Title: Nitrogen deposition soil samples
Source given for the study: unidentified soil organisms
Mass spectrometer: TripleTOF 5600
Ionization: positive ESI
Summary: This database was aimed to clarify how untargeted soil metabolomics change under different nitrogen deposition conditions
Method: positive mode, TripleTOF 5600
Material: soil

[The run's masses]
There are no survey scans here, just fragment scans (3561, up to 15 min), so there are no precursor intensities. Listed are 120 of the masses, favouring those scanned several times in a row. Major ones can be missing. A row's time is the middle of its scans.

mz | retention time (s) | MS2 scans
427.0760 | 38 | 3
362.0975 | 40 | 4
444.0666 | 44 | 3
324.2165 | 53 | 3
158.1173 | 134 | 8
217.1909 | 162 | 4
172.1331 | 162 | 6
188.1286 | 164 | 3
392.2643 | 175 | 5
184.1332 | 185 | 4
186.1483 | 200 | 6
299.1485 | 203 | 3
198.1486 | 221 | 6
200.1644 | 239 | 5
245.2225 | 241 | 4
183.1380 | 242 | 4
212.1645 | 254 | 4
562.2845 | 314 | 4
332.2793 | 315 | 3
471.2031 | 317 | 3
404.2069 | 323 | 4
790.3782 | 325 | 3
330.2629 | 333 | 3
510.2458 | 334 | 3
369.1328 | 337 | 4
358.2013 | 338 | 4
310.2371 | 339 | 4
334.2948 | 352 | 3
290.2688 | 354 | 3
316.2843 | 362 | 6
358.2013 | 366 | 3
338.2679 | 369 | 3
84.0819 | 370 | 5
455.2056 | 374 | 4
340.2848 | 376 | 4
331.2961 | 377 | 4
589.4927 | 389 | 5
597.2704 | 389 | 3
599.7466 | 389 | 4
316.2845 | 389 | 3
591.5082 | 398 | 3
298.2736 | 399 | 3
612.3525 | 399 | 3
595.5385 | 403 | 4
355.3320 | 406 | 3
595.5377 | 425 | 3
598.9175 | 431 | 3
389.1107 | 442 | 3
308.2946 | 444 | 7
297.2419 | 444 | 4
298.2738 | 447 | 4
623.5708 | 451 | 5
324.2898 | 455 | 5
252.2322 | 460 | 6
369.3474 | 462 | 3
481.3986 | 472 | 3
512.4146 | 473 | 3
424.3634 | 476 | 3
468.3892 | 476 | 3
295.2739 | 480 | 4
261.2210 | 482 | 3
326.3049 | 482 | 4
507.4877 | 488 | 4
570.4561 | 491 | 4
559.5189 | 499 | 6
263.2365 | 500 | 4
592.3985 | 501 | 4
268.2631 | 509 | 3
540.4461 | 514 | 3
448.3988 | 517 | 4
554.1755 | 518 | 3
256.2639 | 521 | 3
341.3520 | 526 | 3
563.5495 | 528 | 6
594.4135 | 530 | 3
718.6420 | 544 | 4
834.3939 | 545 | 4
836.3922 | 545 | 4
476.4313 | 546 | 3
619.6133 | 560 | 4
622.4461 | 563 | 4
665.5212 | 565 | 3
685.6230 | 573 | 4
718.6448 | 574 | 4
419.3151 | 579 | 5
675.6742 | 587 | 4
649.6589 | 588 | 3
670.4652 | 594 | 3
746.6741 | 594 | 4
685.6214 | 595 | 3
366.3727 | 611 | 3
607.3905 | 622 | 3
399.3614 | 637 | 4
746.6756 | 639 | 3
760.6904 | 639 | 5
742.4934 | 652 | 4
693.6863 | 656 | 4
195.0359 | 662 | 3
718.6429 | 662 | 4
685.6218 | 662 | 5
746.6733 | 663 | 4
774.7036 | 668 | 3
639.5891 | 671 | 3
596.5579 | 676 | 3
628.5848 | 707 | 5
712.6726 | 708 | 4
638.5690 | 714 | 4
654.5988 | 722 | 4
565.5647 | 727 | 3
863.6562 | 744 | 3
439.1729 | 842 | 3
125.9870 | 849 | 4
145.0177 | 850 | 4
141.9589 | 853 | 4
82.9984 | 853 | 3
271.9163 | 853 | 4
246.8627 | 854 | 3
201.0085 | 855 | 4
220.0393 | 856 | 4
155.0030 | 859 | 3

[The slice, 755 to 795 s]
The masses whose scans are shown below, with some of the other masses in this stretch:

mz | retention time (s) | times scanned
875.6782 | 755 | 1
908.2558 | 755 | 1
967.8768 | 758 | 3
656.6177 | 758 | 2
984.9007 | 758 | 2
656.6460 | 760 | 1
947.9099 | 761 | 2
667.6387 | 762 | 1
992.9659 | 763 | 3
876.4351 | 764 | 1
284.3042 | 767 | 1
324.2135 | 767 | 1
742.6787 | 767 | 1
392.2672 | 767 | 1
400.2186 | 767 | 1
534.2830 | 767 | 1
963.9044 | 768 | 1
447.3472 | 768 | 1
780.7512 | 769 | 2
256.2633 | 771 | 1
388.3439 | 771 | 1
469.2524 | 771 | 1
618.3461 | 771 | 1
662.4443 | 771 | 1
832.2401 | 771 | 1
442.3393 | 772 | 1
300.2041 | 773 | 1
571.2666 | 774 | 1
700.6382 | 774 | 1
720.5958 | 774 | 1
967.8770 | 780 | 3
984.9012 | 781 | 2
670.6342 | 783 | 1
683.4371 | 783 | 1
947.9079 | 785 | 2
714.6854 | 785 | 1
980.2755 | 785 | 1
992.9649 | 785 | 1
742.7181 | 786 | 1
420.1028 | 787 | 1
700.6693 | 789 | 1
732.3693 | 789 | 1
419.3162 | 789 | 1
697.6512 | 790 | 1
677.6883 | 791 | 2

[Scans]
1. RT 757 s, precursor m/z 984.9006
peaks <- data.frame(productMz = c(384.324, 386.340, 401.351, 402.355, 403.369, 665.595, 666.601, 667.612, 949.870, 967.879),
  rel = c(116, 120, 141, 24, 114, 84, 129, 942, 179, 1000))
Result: Mass differences fit NH3 to 967.879, H2O + NH3 to 949.870.

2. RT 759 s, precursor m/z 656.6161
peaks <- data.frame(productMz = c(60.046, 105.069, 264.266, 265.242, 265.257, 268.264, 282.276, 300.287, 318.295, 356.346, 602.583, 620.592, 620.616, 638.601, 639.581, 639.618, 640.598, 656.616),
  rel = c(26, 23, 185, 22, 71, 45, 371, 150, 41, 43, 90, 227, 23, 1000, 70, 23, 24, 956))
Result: Ion formula C40H82NO5+; adduct and structure open.

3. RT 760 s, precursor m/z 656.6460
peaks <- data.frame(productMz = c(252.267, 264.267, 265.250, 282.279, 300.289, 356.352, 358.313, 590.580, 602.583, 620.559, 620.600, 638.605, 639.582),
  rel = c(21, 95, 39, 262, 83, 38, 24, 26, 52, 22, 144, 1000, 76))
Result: Tentative formulas, best first: C43H82N3O+ 0.11.

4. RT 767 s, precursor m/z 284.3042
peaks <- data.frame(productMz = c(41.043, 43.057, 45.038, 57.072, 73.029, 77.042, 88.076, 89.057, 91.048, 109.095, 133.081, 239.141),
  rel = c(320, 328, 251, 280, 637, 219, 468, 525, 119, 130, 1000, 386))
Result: Small ions: 73.029 C3H5O2+.

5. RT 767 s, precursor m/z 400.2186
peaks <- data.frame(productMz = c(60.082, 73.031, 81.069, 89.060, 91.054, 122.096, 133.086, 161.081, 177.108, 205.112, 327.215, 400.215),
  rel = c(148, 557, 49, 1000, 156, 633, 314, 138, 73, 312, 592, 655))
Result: Small ions: 89.060 C4H9O2+, 60.082 C3H10N+.

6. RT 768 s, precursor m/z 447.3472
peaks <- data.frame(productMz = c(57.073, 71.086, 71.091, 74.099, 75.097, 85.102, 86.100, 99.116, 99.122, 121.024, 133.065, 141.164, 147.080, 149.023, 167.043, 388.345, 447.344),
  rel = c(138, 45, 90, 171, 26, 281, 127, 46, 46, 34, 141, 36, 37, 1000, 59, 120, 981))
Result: C28H47O4+; most likely C28H46O4 as [M+H]+. No structure assigned. Confidence 0.88. Likely class: Benzene and substituted derivatives.
Peak assignments: 71.086: C5H11+ | 85.102: C6H13+ | 99.116: C7H15+ | 133.065: C9H9O+ | 149.023: C8H5O3+ | 447.344: precursor

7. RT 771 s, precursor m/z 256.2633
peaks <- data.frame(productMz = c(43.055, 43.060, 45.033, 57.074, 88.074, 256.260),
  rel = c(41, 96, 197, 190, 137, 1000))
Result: C16H34NO+; most likely C16H33NO as [M+H]+. No structure assigned. Confidence 0.92.
Peak assignments: 43.055: C3H7+ | 45.033: C2H5O+ | 88.074: C4H10NO+ | 256.260: precursor
Candidates for C16H33NO [M+H]+, with the chance of each: 4-Dodecylmorpholine, CCCCCCCCCCCCN1CCOCC1, p=29% | none of these, p=71%

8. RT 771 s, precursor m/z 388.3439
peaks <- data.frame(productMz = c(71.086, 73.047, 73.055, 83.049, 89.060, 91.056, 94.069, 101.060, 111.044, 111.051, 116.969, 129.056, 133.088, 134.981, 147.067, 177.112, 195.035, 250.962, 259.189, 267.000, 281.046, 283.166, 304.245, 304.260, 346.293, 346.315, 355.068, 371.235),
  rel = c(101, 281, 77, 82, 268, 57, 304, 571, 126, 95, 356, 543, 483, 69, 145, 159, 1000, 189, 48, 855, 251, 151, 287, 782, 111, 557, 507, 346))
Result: Ion formula probably C22H46NO4+. The call may need more than this one scan.

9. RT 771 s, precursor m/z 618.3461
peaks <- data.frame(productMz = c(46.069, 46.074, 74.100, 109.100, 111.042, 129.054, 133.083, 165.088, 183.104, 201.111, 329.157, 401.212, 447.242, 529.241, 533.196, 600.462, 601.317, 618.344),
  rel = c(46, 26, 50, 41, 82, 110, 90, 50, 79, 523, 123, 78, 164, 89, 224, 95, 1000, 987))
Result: Mass differences fit NH3 to 601.317. Tentative formulas, best first: C37H46F2N3O3+ 0.13.

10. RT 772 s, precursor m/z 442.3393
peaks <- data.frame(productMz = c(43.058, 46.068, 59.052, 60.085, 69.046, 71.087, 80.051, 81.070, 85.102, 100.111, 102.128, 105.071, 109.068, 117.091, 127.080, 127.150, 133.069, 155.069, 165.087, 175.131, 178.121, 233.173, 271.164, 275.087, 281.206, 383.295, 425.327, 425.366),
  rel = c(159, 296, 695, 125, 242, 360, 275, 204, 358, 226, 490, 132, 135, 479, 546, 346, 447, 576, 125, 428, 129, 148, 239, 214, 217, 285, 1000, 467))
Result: Small ions: 102.128 C6H16N+, 100.111 C6H14N+, 85.102 C6H13+, 81.070 C6H9+, 71.087 C5H11+, 69.046 C3H5N2+.

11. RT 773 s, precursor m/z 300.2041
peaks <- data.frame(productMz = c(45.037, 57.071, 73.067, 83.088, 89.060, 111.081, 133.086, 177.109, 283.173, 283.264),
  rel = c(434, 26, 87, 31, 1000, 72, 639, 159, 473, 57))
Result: [M+NH4]+ of C12H26O7: Hexaethylene glycol, OCCOCCOCCOCCOCCOCCO, or an isomer much like it. Confidence 0.91.
Peak assignments: 89.060: C4H9O2+ | 111.081: C7H11O+ | 133.086: C6H13O3+ | 283.173: C12H27O7+ loss of NH3
Candidates for C12H26O7 [M+NH4]+, with the chance of each: Hexaethylene glycol, OCCOCCOCCOCCOCCOCCO, p=46% | none of these, p=54%

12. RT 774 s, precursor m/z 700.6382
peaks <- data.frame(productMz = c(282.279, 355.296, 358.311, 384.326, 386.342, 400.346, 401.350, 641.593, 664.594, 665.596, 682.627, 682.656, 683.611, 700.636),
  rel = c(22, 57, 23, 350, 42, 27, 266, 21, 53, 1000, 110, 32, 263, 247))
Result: Ion formula probably C44H82N3O3+. Confidence 0.54.
Peak assignments: 384.326: C26H42NO+ | 386.342: C26H44NO+ | 401.350: C26H45N2O+ | 665.596: C44H77N2O2+ loss of H2O + NH3 | 682.627: C44H80N3O2+ loss of H2O | 683.611: C44H79N2O3+ loss of NH3 | 700.636: precursor

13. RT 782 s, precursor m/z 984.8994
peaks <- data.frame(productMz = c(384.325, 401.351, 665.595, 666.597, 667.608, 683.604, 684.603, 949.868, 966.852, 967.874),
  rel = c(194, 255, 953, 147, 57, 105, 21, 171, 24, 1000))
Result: Mass differences fit NH3 to 967.874, H2O + NH3 to 949.868.

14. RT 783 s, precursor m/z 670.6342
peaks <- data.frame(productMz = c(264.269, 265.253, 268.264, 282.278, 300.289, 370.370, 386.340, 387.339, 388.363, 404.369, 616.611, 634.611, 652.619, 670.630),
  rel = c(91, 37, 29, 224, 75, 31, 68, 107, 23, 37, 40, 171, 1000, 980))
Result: C41H84NO5+; most likely C41H83NO5 as [M+H]+. No structure assigned. Confidence 0.96.
Peak assignments: 264.269: C18H34N+ | 282.278: C18H36NO+ | 300.289: C18H38NO2+ | 634.611: C41H80NO3+ loss of 2 H2O | 652.619: C41H82NO4+ loss of H2O | 670.630: precursor

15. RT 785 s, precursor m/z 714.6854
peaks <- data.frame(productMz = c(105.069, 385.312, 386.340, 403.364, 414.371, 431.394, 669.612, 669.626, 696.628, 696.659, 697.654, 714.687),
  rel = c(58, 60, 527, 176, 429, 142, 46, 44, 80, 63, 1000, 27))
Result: C46H88N3O2+; most likely C46H84N2O2 as [M+NH4]+. No structure assigned. Confidence 0.74.
Peak assignments: 105.069: C8H9+ | 385.312: C26H41O2+ | 386.340: C26H44NO+ | 403.364: C26H47N2O+ | 414.371: C28H48NO+ | 669.626: C44H81N2O2+ loss of C2H7N | 697.654: C46H85N2O2+ loss of NH3 | 714.687: precursor
Candidates for C46H84N2O2 [M+NH4]+, with the chance of each: CCCCCCCCCCCCCCCCCCCC(=O)NCc1cccc(CNC(=O)CCCCCCCCCCCCCCCCC)c1 (in silico), p=16% | none of these, p=84%

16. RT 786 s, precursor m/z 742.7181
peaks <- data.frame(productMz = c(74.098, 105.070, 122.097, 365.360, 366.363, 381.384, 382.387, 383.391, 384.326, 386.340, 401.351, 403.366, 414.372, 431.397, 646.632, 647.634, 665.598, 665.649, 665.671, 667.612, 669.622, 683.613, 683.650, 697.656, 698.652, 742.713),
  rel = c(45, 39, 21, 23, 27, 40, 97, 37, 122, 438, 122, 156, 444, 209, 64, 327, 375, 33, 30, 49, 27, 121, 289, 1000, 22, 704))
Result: Mass differences fit C2H7N to 697.656, C3H9N to 683.650. Tentative formulas, best first: C48H92N3O2+ 0.55. If C48H92N3O2+: fragments: 697.656 C46H85N2O2+, 683.650 C45H83N2O2+, 646.632 C46H80N+, 431.397 C28H51N2O+, 414.372 C28H48NO+, 403.366 C26H47N2O+, 401.351 C26H45N2O+, 386.340 C26H44NO+, 384.326 C26H42NO+, 381.384 C24H49N2O+, 74.098 C4H12N+.

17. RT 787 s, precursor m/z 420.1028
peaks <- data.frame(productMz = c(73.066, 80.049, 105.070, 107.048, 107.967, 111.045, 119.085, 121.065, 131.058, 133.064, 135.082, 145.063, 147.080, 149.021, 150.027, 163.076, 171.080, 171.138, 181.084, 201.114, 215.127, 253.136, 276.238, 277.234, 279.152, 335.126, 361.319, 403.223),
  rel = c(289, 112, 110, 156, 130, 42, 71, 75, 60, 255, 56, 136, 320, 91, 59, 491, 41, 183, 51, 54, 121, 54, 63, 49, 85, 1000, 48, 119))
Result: Ion formula probably C19H16F6NO3+. Confidence 0.54.
Peak assignments: 73.066: C4H9O+ | 80.049: C5H6N+ | 107.048: C7H7O+ | 119.085: C9H11+ | 133.064: C9H9O+ | 135.082: C6H12FO2+ | 145.063: C10H9O+
Candidates for C19H15F6NO3 [M+H]+, with the chance of each: COc1ccc(C(C)=O)cc1CC(=O)Nc1cc(C(F)(F)F)cc(C(F)(F)F)c1, p=23% | none of these, p=77%

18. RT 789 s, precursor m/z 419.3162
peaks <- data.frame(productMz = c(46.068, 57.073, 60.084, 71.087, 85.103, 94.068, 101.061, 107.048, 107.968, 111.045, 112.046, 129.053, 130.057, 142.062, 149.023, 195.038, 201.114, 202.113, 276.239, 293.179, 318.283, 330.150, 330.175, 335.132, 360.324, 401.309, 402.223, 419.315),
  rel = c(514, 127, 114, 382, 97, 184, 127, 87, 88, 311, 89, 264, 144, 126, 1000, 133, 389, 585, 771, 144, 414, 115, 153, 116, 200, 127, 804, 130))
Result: C26H43O4+; most likely C26H42O4 as [M+H]+. No structure assigned.

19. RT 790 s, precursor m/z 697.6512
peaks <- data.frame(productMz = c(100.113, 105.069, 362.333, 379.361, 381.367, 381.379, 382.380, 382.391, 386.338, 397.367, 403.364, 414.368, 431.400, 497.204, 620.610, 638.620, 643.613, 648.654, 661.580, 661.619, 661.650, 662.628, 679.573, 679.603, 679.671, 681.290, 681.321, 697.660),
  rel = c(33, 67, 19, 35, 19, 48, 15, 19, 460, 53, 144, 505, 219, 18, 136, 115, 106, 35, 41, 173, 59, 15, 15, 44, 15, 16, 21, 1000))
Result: C46H85N2O2+; most likely C46H84N2O2 as [M+H]+. No structure assigned. Confidence 0.77.
Peak assignments: 100.113: C6H14N+ | 105.069: C8H9+ | 379.361: C25H47O2+ | 386.338: C26H44NO+ | 431.400: C28H51N2O+ | 620.610: C44H78N+ loss of C2H7NO2 | 638.620: C44H80NO+ loss of C2H5NO | 643.613: C42H79N2O2+ loss of C4H6 | 697.660: precursor
Candidates for C46H84N2O2 [M+H]+, with the chance of each: CCCCCCCCCCCCCCCCCCCC(=O)NCc1cccc(CNC(=O)CCCCCCCCCCCCCCCCC)c1 (in silico), p=16% | none of these, p=84%

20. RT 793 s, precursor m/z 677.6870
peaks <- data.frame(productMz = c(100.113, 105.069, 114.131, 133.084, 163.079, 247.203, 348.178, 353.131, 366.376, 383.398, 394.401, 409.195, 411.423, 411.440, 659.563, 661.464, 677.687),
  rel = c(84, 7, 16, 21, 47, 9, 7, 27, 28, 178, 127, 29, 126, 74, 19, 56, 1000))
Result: C44H89N2O2+; most likely C44H88N2O2 as [M+H]+. No structure assigned. Confidence 0.80. Likely class: Fatty Acyls. This scan alone may not settle the call.
Peak assignments: 100.113: C6H14N+ | 105.069: C8H9+ | 247.203: C17H27O+ | 366.376: C24H48NO+ | 383.398: C24H51N2O+ | 394.401: C26H52NO+ | 411.423: C27H55O2+ | 677.687: precursor
Candidates for C44H88N2O2 [M+H]+, with the chance of each: CCCCCCCCCCCCCCCCCCCC(=O)NCCCCCCNC(=O)CCCCCCCCCCCCCCCCC (in silico), p=12% | none of these, p=88%

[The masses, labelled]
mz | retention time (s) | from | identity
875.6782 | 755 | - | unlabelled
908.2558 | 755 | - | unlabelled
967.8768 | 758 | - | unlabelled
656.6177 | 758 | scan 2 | probably C40H82NO5+
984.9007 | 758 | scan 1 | unlabelled
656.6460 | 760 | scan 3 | unlabelled
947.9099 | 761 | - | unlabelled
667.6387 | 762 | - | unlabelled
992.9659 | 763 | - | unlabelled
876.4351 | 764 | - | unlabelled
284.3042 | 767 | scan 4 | unlabelled
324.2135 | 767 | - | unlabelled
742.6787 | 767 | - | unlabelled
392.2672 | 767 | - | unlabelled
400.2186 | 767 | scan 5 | unlabelled
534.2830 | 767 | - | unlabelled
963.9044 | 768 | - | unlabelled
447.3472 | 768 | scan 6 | probably C28H46O4 [M+H]+
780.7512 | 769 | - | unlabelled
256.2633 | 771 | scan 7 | probably C16H33NO [M+H]+
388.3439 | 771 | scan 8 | tentatively C22H46NO4+
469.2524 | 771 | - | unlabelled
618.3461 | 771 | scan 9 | unlabelled
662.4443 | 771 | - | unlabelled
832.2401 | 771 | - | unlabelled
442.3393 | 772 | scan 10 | unlabelled
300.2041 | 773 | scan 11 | Hexaethylene glycol or an isomer, C12H26O7 [M+NH4]+, usually a lab contaminant
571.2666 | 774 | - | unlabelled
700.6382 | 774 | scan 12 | tentatively C44H82N3O3+
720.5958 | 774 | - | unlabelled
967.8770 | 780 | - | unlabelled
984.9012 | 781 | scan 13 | unlabelled
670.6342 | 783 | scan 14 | probably C41H83NO5 [M+H]+
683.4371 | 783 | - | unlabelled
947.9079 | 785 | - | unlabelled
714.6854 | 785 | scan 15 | probably C46H84N2O2 [M+NH4]+
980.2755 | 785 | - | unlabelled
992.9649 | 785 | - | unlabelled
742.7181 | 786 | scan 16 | unlabelled
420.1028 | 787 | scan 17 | tentatively C19H16F6NO3+
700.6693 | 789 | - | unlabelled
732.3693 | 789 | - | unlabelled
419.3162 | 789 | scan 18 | probably C26H42O4 [M+H]+
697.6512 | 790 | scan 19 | probably C46H84N2O2 [M+H]+
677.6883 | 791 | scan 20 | probably C44H88N2O2 [M+H]+